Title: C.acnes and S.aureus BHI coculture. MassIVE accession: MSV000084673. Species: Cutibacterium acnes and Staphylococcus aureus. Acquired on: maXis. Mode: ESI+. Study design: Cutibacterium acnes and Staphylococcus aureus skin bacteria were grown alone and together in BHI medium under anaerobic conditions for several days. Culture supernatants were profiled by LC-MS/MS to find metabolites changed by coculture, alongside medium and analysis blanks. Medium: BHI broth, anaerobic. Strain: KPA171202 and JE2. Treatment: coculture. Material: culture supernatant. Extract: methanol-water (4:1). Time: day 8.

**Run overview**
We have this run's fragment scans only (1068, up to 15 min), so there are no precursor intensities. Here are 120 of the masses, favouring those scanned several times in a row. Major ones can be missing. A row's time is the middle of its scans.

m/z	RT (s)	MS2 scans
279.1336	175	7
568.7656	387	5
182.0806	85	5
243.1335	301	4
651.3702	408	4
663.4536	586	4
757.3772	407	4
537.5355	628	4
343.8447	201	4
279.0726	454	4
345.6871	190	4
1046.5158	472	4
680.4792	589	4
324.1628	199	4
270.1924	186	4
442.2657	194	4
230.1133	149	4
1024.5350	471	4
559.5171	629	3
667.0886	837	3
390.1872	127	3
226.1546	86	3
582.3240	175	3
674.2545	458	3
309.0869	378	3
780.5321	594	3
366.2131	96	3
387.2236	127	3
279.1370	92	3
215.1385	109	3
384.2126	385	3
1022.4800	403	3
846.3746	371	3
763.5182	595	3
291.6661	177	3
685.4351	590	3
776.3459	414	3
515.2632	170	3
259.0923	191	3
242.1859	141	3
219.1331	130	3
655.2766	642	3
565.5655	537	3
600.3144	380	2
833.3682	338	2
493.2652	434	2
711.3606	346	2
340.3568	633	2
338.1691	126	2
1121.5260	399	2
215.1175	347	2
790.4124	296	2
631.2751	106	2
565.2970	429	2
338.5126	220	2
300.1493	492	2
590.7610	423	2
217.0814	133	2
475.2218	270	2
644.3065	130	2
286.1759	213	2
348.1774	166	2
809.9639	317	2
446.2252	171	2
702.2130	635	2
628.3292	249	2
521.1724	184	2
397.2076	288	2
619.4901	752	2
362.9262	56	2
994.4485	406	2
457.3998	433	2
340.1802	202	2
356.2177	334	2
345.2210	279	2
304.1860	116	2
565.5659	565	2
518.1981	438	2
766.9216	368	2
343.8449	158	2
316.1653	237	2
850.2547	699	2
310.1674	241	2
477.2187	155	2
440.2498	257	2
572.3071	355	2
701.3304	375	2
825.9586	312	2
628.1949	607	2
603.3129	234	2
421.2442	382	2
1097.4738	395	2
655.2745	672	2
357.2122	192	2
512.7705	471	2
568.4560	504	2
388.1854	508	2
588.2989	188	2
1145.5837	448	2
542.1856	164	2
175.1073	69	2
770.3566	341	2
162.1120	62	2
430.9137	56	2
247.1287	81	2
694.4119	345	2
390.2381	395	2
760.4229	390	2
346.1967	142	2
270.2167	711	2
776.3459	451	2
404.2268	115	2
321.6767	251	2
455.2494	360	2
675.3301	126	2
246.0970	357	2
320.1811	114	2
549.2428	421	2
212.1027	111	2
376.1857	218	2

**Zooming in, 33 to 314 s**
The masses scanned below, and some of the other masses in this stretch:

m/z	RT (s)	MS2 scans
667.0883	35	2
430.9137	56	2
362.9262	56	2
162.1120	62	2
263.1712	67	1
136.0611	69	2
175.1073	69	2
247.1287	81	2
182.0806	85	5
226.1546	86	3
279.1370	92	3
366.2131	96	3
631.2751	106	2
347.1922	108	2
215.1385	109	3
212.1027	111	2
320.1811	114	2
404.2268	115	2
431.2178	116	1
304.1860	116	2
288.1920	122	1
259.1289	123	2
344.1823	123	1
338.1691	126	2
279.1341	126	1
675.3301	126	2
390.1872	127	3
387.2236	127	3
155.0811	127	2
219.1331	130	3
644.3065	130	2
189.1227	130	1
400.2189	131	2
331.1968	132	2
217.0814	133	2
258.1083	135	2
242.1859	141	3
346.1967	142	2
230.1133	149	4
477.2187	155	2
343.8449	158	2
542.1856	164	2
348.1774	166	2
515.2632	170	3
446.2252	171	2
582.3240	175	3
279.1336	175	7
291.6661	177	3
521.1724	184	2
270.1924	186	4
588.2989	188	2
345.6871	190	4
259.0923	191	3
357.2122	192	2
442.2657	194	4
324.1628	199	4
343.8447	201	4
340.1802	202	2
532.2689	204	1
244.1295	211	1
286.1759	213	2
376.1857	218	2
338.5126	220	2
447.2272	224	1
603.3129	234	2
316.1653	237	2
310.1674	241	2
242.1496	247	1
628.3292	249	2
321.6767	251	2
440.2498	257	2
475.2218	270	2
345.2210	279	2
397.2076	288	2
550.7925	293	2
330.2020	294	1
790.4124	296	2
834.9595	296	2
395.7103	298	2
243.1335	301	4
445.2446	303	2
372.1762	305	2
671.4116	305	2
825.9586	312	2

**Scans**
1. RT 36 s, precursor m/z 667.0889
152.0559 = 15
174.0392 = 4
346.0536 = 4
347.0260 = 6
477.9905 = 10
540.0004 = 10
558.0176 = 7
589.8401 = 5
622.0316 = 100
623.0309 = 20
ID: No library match. No formula scored well.

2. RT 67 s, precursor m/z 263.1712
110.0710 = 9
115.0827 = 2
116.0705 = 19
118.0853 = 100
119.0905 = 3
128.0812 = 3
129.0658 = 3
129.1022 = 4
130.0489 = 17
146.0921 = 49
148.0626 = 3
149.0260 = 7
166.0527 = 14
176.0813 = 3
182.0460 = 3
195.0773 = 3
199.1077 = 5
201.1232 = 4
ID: Tentative composition C10H23N4O4+. Estimated probability 0.56.
Assigned peaks:
- m/z 199.1077 C9H15N2O3+
- m/z 146.0921 C5H12N3O2+
- m/z 130.0489 C5H8NO3+
- m/z 129.1022 C6H13N2O+
- m/z 118.0853 C5H12NO2+
- m/z 116.0705 C5H10NO2+
- m/z 110.0710 C5H8N3+

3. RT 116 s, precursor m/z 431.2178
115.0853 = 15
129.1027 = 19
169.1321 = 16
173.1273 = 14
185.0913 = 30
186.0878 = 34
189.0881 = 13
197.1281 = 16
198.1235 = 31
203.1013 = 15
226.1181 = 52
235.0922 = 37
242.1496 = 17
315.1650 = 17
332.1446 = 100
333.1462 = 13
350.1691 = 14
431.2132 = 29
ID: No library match. No formula scored well.

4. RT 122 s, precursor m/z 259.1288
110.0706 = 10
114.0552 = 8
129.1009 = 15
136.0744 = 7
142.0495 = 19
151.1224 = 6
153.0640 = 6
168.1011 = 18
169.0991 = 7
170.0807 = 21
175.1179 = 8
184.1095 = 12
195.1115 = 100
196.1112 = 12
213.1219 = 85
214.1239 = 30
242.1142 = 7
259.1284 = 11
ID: Tentative composition C11H19N2O5+. Estimated probability 0.61.
Assigned peaks:
- m/z 259.1284 C11H19N2O5+ (precursor)
- m/z 213.1219 C10H17N2O3+ (CH2O2 lost)
- m/z 195.1115 C10H15N2O2+ (CH2O2 + H2O lost)
- m/z 170.0807 C8H12NO3+ (C3H7NO2 lost)
- m/z 168.1011 C9H14NO2+ (C2H5NO3 lost)
- m/z 151.1224 C9H15N2+
- m/z 142.0495 C6H8NO3+
- m/z 136.0744 C8H10NO+
- m/z 129.1009 C6H13N2O+
- m/z 114.0552 C5H8NO2+

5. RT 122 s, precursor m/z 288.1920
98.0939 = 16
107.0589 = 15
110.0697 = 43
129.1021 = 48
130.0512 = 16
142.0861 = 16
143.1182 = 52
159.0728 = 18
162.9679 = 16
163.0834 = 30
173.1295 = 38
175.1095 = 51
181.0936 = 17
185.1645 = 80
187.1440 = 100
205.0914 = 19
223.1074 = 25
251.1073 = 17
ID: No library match. No formula scored well. By mass alone: 142.0861 C7H12NO2+, 129.1021 C6H13N2O+.

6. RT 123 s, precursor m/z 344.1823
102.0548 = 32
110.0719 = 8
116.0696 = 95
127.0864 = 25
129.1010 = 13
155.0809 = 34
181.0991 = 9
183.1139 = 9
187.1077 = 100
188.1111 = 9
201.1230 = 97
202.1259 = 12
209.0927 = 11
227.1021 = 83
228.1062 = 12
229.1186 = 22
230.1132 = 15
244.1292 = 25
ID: Tentative composition C15H26N3O6+. Estimated probability 0.87.
Assigned peaks:
- m/z 230.1132 C9H16N3O4+
- m/z 227.1021 C10H15N2O4+
- m/z 201.1230 C9H17N2O3+
- m/z 187.1077 C8H15N2O3+
- m/z 155.0809 C7H11N2O2+
- m/z 129.1010 C6H13N2O+
- m/z 127.0864 C6H11N2O+
- m/z 116.0696 C5H10NO2+
- m/z 102.0548 C4H8NO2+

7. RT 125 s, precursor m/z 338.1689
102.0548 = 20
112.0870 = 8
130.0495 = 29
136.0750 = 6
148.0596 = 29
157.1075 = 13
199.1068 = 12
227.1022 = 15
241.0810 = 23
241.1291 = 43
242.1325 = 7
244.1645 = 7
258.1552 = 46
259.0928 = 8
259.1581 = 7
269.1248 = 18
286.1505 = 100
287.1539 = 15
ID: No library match. No formula scored well. By mass alone: 157.1075 C6H13N4O+, 136.0750 C8H10NO+, 130.0495 C5H8NO3+, 102.0548 C4H8NO2+.

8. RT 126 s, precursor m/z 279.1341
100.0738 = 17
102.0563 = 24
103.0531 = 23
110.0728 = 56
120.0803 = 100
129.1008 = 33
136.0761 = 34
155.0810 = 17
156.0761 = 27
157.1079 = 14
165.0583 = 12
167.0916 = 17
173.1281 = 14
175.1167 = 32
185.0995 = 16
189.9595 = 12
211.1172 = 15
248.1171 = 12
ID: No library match. No formula scored well. By mass alone: 157.1079 C6H13N4O+, 156.0761 C6H10N3O2+, 155.0810 C7H11N2O2+, 120.0803 C8H10N+, 103.0531 C8H7+. Possible markers: 120.0803 (phenylalanine immonium).

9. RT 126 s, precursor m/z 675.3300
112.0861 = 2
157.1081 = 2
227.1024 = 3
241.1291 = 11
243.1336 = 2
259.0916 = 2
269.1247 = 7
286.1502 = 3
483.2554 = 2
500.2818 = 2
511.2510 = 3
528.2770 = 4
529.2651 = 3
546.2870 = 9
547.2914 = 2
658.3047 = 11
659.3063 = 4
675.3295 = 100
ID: C27H47N8O12+; most likely C27H46N8O12 as [M+H]+. No structure assigned. Estimated probability 0.88. Class: Polypeptides.
Structure candidates for C27H46N8O12 [M+H]+, most likely first:
- CC(C)CC(NC(=O)C(CCC(=O)O)NC(=O)C(N)CCCN=C(N)N)C(=O)NC(CCC(=O)O)C(=O)NC(CCC(=O)O)C(=O)O (16%)
- CCC(C)C(NC(=O)C(CCC(=O)O)NC(=O)C(N)CCCNC(=N)N)C(=O)NC(CCC(=O)O)C(=O)NC(CCC(=O)O)C(=O)O (in silico) (5%)
- none of these (79%)
Assigned peaks:
- m/z 675.3295 C27H47N8O12+ (precursor)
- m/z 286.1502 C11H20N5O4+
- m/z 269.1247 C12H13N8+
- m/z 241.1291 C10H17N4O3+
- m/z 157.1081 C6H13N4O+
- m/z 112.0861 C5H10N3+

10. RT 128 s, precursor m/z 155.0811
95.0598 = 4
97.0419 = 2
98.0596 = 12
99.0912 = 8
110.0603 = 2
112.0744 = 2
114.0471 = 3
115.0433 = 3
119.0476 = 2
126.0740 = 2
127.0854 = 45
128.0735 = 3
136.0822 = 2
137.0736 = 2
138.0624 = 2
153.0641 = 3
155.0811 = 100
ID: Likely Cyclo-prolylglycine, O=C1NCC(=O)N2CCCC12 or a close isomer (C7H10N2O2, [M+H]+). Estimated probability 0.84. Class: Carboxylic acids and derivatives.
Assigned peaks:
- m/z 155.0811 C7H11N2O2+ (precursor)
- m/z 127.0854 C6H11N2O+ (CO lost)
- m/z 112.0744 C6H10NO+ (HNCO lost)
- m/z 110.0603 C6H8NO+ (CH3NO lost)
- m/z 99.0912 C5H11N2+ (C2O2 lost)
- m/z 98.0596 C5H8NO+ (C2H3NO lost)
- m/z 95.0598 C5H7N2+ (C2H4O2 lost)

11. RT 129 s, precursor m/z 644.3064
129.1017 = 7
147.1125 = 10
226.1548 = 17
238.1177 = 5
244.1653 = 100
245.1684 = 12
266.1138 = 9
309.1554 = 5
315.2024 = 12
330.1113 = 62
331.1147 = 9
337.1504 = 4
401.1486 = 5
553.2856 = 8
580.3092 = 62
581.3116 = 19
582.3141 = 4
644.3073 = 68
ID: Tentative composition C27H46N7O9S+. Estimated probability 0.68.
Assigned peaks:
- m/z 644.3073 C27H46N7O9S+ (precursor)
- m/z 266.1138 C13H12N7+
- m/z 244.1653 C11H22N3O3+
- m/z 238.1177 C11H16N3O3+
- m/z 226.1548 C11H20N3O2+
- m/z 147.1125 C6H15N2O2+
- m/z 129.1017 C6H13N2O+

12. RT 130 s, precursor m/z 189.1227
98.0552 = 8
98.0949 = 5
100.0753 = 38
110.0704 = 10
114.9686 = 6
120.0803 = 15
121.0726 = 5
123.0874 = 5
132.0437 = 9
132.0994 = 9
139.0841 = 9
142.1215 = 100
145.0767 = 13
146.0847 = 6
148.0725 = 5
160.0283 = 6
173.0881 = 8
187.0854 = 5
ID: Tentative composition C8H17N2O3+.

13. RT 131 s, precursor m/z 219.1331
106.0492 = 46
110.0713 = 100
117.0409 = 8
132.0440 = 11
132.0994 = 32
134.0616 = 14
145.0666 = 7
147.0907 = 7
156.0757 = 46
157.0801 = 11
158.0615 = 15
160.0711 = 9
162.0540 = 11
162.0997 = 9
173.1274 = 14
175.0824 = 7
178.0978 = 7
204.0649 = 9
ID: Ion formula C9H19N2O4+; adduct and structure open. Estimated probability 0.91. Class: Carboxylic acids and derivatives. A better scan would help confirm this.
Assigned peaks:
- m/z 173.1274 C8H17N2O2+ (CH2O2 lost)
- m/z 147.0907 C9H11N2+
- m/z 106.0492 C3H8NO3+

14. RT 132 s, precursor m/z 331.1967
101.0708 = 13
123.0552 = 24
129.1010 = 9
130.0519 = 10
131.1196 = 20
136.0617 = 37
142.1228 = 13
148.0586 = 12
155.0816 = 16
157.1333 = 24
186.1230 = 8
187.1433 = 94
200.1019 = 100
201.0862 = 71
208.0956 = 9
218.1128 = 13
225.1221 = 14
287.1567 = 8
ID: C14H27N4O5+; most likely C14H26N4O5 as [M+H]+. No structure assigned. Estimated probability 0.86.
Assigned peaks:
- m/z 225.1221 C11H17N2O3+
- m/z 218.1128 C8H16N3O4+
- m/z 208.0956 C11H14NO3+
- m/z 201.0862 C8H13N2O4+
- m/z 200.1019 C8H14N3O3+
- m/z 187.1433 C9H19N2O2+
- m/z 186.1230 C8H16N3O2+
- m/z 157.1333 C8H17N2O+
- m/z 155.0816 C7H11N2O2+
- m/z 142.1228 C8H16NO+
- m/z 136.0617 C7H8N2O+•
- m/z 129.1010 C6H13N2O+
- m/z 123.0552 C6H7N2O+
- m/z 101.0708 C4H9N2O+

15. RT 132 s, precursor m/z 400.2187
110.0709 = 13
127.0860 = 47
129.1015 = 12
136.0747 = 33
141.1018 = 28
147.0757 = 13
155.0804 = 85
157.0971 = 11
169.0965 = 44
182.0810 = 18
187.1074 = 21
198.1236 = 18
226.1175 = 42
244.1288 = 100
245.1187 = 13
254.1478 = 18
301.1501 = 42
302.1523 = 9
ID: Tentative composition C17H30N5O6+. Estimated probability 0.65.
Structure candidates for C17H29N5O6 [M+H]+, most likely first:
- CC(NC(=O)C1CCCN1C(=O)CNC(=O)C(N)C(C)C)C(=O)NCC(=O)O (in silico) (17%)
- none of these (83%)
Assigned peaks:
- m/z 301.1501 C12H21N4O5+ (C5H9NO lost)
- m/z 254.1478 C12H20N3O3+
- m/z 244.1288 C10H18N3O4+
- m/z 226.1175 C10H16N3O3+
- m/z 198.1236 C9H16N3O2+
- m/z 187.1074 C8H15N2O3+
- m/z 182.0810 C9H12NO3+
- m/z 169.0965 C8H13N2O2+
- m/z 157.0971 C7H13N2O2+
- m/z 155.0804 C7H11N2O2+
- m/z 147.0757 C5H11N2O3+
- m/z 141.1018 C7H13N2O+
- m/z 136.0747 C8H10NO+
- m/z 129.1015 C6H13N2O+
- m/z 127.0860 C6H11N2O+
- m/z 110.0709 C5H8N3+

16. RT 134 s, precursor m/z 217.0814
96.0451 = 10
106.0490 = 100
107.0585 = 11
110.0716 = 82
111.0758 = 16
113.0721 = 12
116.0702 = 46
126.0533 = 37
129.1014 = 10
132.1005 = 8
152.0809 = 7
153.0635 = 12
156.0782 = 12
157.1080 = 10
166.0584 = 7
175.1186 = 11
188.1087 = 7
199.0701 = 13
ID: C8H13N2O5+; most likely C8H12N2O5 as [M+H]+. No structure assigned. Estimated probability 0.79. Class: Carboxylic acids and derivatives.
Structure candidates, most likely first:
- O=C1CCC(C(=O)NC(CO)C(=O)O)N1 as [M+H]+ (20%)
- H-glu-ser-oh, NC(CCC(=O)O)C(=O)NC(CO)C(=O)O as [M+H-H2O]+ (4%)
- none of these (76%)
Assigned peaks:
- m/z 199.0701 C8H11N2O4+ (H2O lost)
- m/z 129.1014 C6H13N2O+ (C2O4 lost)
- m/z 116.0702 C5H10NO2+
- m/z 106.0490 C3H8NO3+

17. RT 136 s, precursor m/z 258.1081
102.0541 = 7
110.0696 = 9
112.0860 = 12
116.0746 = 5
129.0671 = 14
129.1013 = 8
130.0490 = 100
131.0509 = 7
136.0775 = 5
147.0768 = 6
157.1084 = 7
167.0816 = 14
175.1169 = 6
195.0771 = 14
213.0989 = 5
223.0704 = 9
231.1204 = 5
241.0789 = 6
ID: Ion formula C10H16N3O5+; adduct and structure open. Estimated probability 0.99. Class: Carboxylic acids and derivatives.
Assigned peaks:
- m/z 223.0704 C10H11N2O4+ (H2O + NH3 lost)
- m/z 167.0816 C8H11N2O2+ (C2H5NO3 lost)
- m/z 130.0490 C5H8NO3+
- m/z 129.1013 C6H13N2O+
- m/z 112.0860 C5H10N3+
- m/z 102.0541 C4H8NO2+

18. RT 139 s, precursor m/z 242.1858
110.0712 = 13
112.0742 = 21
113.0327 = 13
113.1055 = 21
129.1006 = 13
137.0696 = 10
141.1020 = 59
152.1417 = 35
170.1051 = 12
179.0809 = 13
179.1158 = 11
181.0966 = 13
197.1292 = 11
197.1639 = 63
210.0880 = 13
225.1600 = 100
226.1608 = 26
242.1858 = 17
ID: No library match. No formula scored well. Mass differences fit CH3NO to 197.1639. By mass alone: 141.1020 C7H13N2O+.

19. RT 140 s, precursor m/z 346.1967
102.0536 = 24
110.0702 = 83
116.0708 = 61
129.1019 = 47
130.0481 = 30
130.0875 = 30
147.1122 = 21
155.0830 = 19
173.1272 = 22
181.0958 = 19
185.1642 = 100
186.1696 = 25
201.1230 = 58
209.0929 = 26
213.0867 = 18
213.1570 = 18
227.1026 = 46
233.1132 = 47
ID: Tentative composition C15H28N3O6+. Estimated probability 0.57.
Structure candidates for C15H27N3O6 [M+H]+, most likely first:
- Leu-Val-Asp, CC(C)CC(N)C(=O)NC(C(=O)NC(CC(=O)O)C(=O)O)C(C)C (5%)
- Ile-Val-Asp, CCC(C)C(N)C(=O)NC(C(=O)NC(CC(=O)O)C(=O)O)C(C)C (5%)
- Asp-Ile-Val, CCC(C)C(NC(=O)C(N)CC(=O)O)C(=O)NC(C(=O)O)C(C)C (4%)
- none of these (86%)
Assigned peaks:
- m/z 227.1026 C10H15N2O4+
- m/z 213.0867 C9H13N2O4+
- m/z 201.1230 C9H17N2O3+
- m/z 185.1642 C10H21N2O+
- m/z 181.0958 C9H13N2O2+
- m/z 173.1272 C8H17N2O2+
- m/z 147.1122 C6H15N2O2+
- m/z 129.1019 C6H13N2O+
- m/z 116.0708 C5H10NO2+
- m/z 110.0702 C5H8N3+
- m/z 102.0536 C4H8NO2+

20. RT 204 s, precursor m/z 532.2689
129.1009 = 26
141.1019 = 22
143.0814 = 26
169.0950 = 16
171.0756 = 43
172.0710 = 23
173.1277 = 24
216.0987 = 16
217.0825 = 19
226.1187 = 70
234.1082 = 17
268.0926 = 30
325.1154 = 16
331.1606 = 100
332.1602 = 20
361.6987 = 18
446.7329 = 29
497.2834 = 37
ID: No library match. No formula scored well. By mass alone: 173.1277 C8H17N2O2+, 172.0710 C6H10N3O3+, 171.0756 C7H11N2O3+, 141.1019 C7H13N2O+.

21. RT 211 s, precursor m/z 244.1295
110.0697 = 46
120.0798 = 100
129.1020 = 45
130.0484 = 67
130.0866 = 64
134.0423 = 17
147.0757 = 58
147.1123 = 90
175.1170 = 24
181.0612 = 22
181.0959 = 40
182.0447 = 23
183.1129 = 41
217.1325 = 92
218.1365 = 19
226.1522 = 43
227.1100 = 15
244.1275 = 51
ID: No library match. No formula scored well. By mass alone: 147.1123 C6H15N2O2+, 147.0757 C5H11N2O3+, 129.1020 C6H13N2O+, 120.0798 C8H10N+. Possible markers: 120.0798 (phenylalanine immonium).

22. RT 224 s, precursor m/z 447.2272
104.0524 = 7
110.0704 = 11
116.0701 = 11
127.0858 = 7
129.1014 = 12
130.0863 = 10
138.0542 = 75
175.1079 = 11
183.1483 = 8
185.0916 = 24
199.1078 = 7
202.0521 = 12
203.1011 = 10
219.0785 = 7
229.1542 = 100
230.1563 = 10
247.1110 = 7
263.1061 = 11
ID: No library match. No formula scored well. By mass alone: 138.0542 C7H8NO2+, 130.0863 C6H12NO2+, 129.1014 C6H13N2O+, 127.0858 C6H11N2O+, 116.0701 C5H10NO2+, 110.0704 C5H8N3+.

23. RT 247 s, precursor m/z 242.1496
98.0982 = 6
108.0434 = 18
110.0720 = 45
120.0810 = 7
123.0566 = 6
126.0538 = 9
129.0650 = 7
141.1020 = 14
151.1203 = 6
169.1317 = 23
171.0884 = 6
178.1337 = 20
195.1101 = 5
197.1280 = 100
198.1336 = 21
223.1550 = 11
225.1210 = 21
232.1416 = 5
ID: C11H20N3O3+; most likely C11H19N3O3 as [M+H]+. No structure assigned. Estimated probability 0.75. Class: Carboxylic acids and derivatives.
Assigned peaks:
- m/z 197.1280 C10H17N2O2+ (CH3NO lost)
- m/z 178.1337 C10H16N3+ (CH2O2 + H2O lost)
- m/z 141.1020 C7H13N2O+
- m/z 129.0650 C5H9N2O2+
- m/z 126.0538 C6H8NO2+
- m/z 120.0810 C8H10N+
- m/z 108.0434 C6H6NO+

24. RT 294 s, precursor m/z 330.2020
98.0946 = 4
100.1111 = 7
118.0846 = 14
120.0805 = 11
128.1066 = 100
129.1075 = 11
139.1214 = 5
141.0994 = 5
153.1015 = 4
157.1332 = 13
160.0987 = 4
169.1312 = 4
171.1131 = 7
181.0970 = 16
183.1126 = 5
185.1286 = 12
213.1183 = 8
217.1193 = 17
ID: C15H28N3O5+; most likely C15H27N3O5 as [M+H]+. No structure assigned. Estimated probability 0.88.
Assigned peaks:
- m/z 217.1193 C12H15N3O+•
- m/z 185.1286 C9H17N2O2+
- m/z 183.1126 C9H15N2O2+
- m/z 181.0970 C9H13N2O2+
- m/z 157.1332 C8H17N2O+
- m/z 153.1015 C8H13N2O+
- m/z 139.1214 C8H15N2+
- m/z 128.1066 C7H14NO+
- m/z 120.0805 C8H10N+
- m/z 100.1111 C6H14N+

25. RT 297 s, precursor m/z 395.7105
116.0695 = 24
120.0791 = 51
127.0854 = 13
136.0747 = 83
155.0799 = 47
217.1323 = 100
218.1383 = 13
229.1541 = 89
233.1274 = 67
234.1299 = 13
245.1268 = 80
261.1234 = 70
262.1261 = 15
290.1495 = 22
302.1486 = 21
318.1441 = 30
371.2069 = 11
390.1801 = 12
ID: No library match. No formula scored well. By mass alone: 116.0695 C5H10NO2+.

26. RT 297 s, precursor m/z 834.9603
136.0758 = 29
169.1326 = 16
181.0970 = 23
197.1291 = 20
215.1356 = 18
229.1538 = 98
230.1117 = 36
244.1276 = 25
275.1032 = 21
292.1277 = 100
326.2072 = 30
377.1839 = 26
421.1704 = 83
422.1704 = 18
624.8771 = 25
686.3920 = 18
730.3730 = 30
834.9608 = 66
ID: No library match. No formula scored well. By mass alone: 169.1326 C9H17N2O+, 136.0758 C8H10NO+. Possible markers: 136.0758 (tyrosine immonium).

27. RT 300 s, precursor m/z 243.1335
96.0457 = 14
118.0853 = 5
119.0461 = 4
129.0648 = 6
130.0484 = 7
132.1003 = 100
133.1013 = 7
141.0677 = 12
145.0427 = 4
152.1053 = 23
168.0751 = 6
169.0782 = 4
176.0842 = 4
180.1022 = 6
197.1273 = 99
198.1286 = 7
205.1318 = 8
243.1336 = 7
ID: Ion formula C11H19N2O4+; adduct and structure open. A better scan would help confirm this.

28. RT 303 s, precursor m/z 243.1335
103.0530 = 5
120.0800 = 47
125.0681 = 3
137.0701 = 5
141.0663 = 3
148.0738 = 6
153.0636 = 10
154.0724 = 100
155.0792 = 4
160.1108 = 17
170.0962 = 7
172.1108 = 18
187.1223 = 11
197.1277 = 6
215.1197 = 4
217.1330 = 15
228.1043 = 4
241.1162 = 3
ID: C11H19N2O4+; most likely C11H18N2O4 as [M+H]+. No structure assigned. Estimated probability 0.79. Class: Carboxylic acids and derivatives. A better scan would help confirm this.
Structure candidates for C11H18N2O4 [M+H]+, most likely first:
- Pyroglutamylleucine, CC(C)CC(NC(=O)C1CCC(=O)N1)C(=O)O (7%)
- PyroglutamylIsoleucine, CCC(C)C(NC(=O)C1CCC(=O)N1)C(=O)O (7%)
- none of these (86%)
Assigned peaks:
- m/z 197.1277 C10H17N2O2+ (CH2O2 lost)
- m/z 154.0724 C7H10N2O2+•
- m/z 137.0701 C7H9N2O+
- m/z 120.0800 C8H10N+
- m/z 103.0530 C8H7+

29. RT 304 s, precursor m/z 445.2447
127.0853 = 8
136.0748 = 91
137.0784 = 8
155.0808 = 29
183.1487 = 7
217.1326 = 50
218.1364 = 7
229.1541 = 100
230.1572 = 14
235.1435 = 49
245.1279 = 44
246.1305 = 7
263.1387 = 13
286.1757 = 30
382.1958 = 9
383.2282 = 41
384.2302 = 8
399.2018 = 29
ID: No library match. No formula scored well. Mass differences fit C2H6O to 399.2018. By mass alone: 155.0808 C7H11N2O2+.

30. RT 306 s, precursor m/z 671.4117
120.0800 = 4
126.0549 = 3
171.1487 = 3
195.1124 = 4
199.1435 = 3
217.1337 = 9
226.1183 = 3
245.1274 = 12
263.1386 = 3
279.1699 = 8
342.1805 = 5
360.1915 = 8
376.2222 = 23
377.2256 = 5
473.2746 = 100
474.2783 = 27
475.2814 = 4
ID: Tentatively CC(C)CC(NC(=O)C(Cc1ccccc1)NC(=O)C1CCCN1C(=O)C1CCCN1C(=O)C(NC(=O)C(N)C(C)C)C(C)C)C(=O)O or a related isomer (C35H54N6O7, [M+H]+). Estimated probability 0.58. Class: Polypeptides.
Assigned peaks:
- m/z 473.2746 C25H37N4O5+
- m/z 376.2222 C20H30N3O4+
- m/z 342.1805 C19H24N3O3+
- m/z 279.1699 C15H23N2O3+
- m/z 245.1274 C14H17N2O2+

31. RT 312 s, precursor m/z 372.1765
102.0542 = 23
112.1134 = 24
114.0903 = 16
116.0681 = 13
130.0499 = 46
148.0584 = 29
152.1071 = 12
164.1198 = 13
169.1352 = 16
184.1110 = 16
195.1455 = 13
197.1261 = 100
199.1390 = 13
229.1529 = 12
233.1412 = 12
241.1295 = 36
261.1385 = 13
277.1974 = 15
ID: Tentative composition C16H26N3O7+. A better scan would help confirm this.

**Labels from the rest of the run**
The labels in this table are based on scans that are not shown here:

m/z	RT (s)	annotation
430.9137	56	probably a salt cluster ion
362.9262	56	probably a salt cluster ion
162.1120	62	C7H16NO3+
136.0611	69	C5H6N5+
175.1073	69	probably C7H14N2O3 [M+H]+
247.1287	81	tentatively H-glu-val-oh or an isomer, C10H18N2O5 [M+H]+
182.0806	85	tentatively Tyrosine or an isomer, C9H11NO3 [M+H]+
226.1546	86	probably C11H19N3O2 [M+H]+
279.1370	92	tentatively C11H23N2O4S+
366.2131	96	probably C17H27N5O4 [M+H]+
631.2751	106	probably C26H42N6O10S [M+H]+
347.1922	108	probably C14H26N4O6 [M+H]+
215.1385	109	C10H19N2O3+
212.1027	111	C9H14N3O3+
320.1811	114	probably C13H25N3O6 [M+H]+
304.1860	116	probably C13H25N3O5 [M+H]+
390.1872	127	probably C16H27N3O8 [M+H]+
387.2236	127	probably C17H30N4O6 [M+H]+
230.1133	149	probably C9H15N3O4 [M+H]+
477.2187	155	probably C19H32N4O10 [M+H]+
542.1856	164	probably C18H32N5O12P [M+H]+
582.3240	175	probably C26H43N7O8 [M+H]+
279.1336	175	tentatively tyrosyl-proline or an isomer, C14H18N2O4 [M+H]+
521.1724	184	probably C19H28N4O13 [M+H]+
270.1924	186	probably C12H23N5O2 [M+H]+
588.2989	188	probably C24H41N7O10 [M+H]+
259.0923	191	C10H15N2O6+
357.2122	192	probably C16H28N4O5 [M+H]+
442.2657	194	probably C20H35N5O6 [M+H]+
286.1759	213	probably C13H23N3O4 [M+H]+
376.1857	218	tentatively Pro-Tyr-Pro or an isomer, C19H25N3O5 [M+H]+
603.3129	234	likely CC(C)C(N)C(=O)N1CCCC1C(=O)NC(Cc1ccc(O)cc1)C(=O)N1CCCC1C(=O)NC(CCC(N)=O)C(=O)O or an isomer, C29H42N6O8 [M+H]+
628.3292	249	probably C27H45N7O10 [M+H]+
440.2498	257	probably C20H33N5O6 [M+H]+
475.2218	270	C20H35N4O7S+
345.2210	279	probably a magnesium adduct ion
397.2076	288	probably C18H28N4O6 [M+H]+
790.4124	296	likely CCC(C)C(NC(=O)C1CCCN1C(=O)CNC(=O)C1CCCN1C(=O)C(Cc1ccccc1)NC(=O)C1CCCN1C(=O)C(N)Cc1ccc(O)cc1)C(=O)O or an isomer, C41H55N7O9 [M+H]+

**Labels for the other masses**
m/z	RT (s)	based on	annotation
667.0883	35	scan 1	unknown
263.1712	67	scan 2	tentatively C10H23N4O4+
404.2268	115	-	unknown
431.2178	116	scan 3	unknown
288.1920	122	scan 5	unknown
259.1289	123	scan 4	tentatively C11H19N2O5+
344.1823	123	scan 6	tentatively C15H26N3O6+
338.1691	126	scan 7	unknown
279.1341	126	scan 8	unknown
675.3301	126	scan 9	probably C27H46N8O12 [M+H]+
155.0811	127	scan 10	likely Cyclo-prolylglycine or an isomer, C7H10N2O2 [M+H]+
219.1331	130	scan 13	probably C9H19N2O4+
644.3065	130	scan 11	tentatively C27H46N7O9S+
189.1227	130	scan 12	tentatively C8H17N2O3+
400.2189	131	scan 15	tentatively C17H30N5O6+
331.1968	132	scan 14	probably C14H26N4O5 [M+H]+
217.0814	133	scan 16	probably C8H12N2O5 [M+H]+
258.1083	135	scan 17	C10H16N3O5+
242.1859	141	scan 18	unknown
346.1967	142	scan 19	tentatively C15H28N3O6+
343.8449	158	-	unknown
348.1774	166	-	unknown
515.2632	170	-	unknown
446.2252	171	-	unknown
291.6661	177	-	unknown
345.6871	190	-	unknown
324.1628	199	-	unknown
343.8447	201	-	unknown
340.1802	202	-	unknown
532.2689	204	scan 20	unknown
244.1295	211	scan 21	unknown
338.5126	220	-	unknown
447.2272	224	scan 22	unknown
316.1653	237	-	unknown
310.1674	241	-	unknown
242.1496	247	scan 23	probably C11H19N3O3 [M+H]+
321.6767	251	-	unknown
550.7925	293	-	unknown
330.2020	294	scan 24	probably C15H27N3O5 [M+H]+
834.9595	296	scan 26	unknown
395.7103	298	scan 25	unknown
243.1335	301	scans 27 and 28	probably C11H18N2O4 [M+H]+
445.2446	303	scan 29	unknown
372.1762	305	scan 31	tentatively C16H26N3O7+
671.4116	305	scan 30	tentatively CC(C)CC(NC(=O)C(Cc1ccccc1)NC(=O)C1CCCN1C(=O)C1CCCN1C(=O)C(NC(=O)C(N)C(C)C)C(C)C)C(=O)O or an isomer, C35H54N6O7 [M+H]+
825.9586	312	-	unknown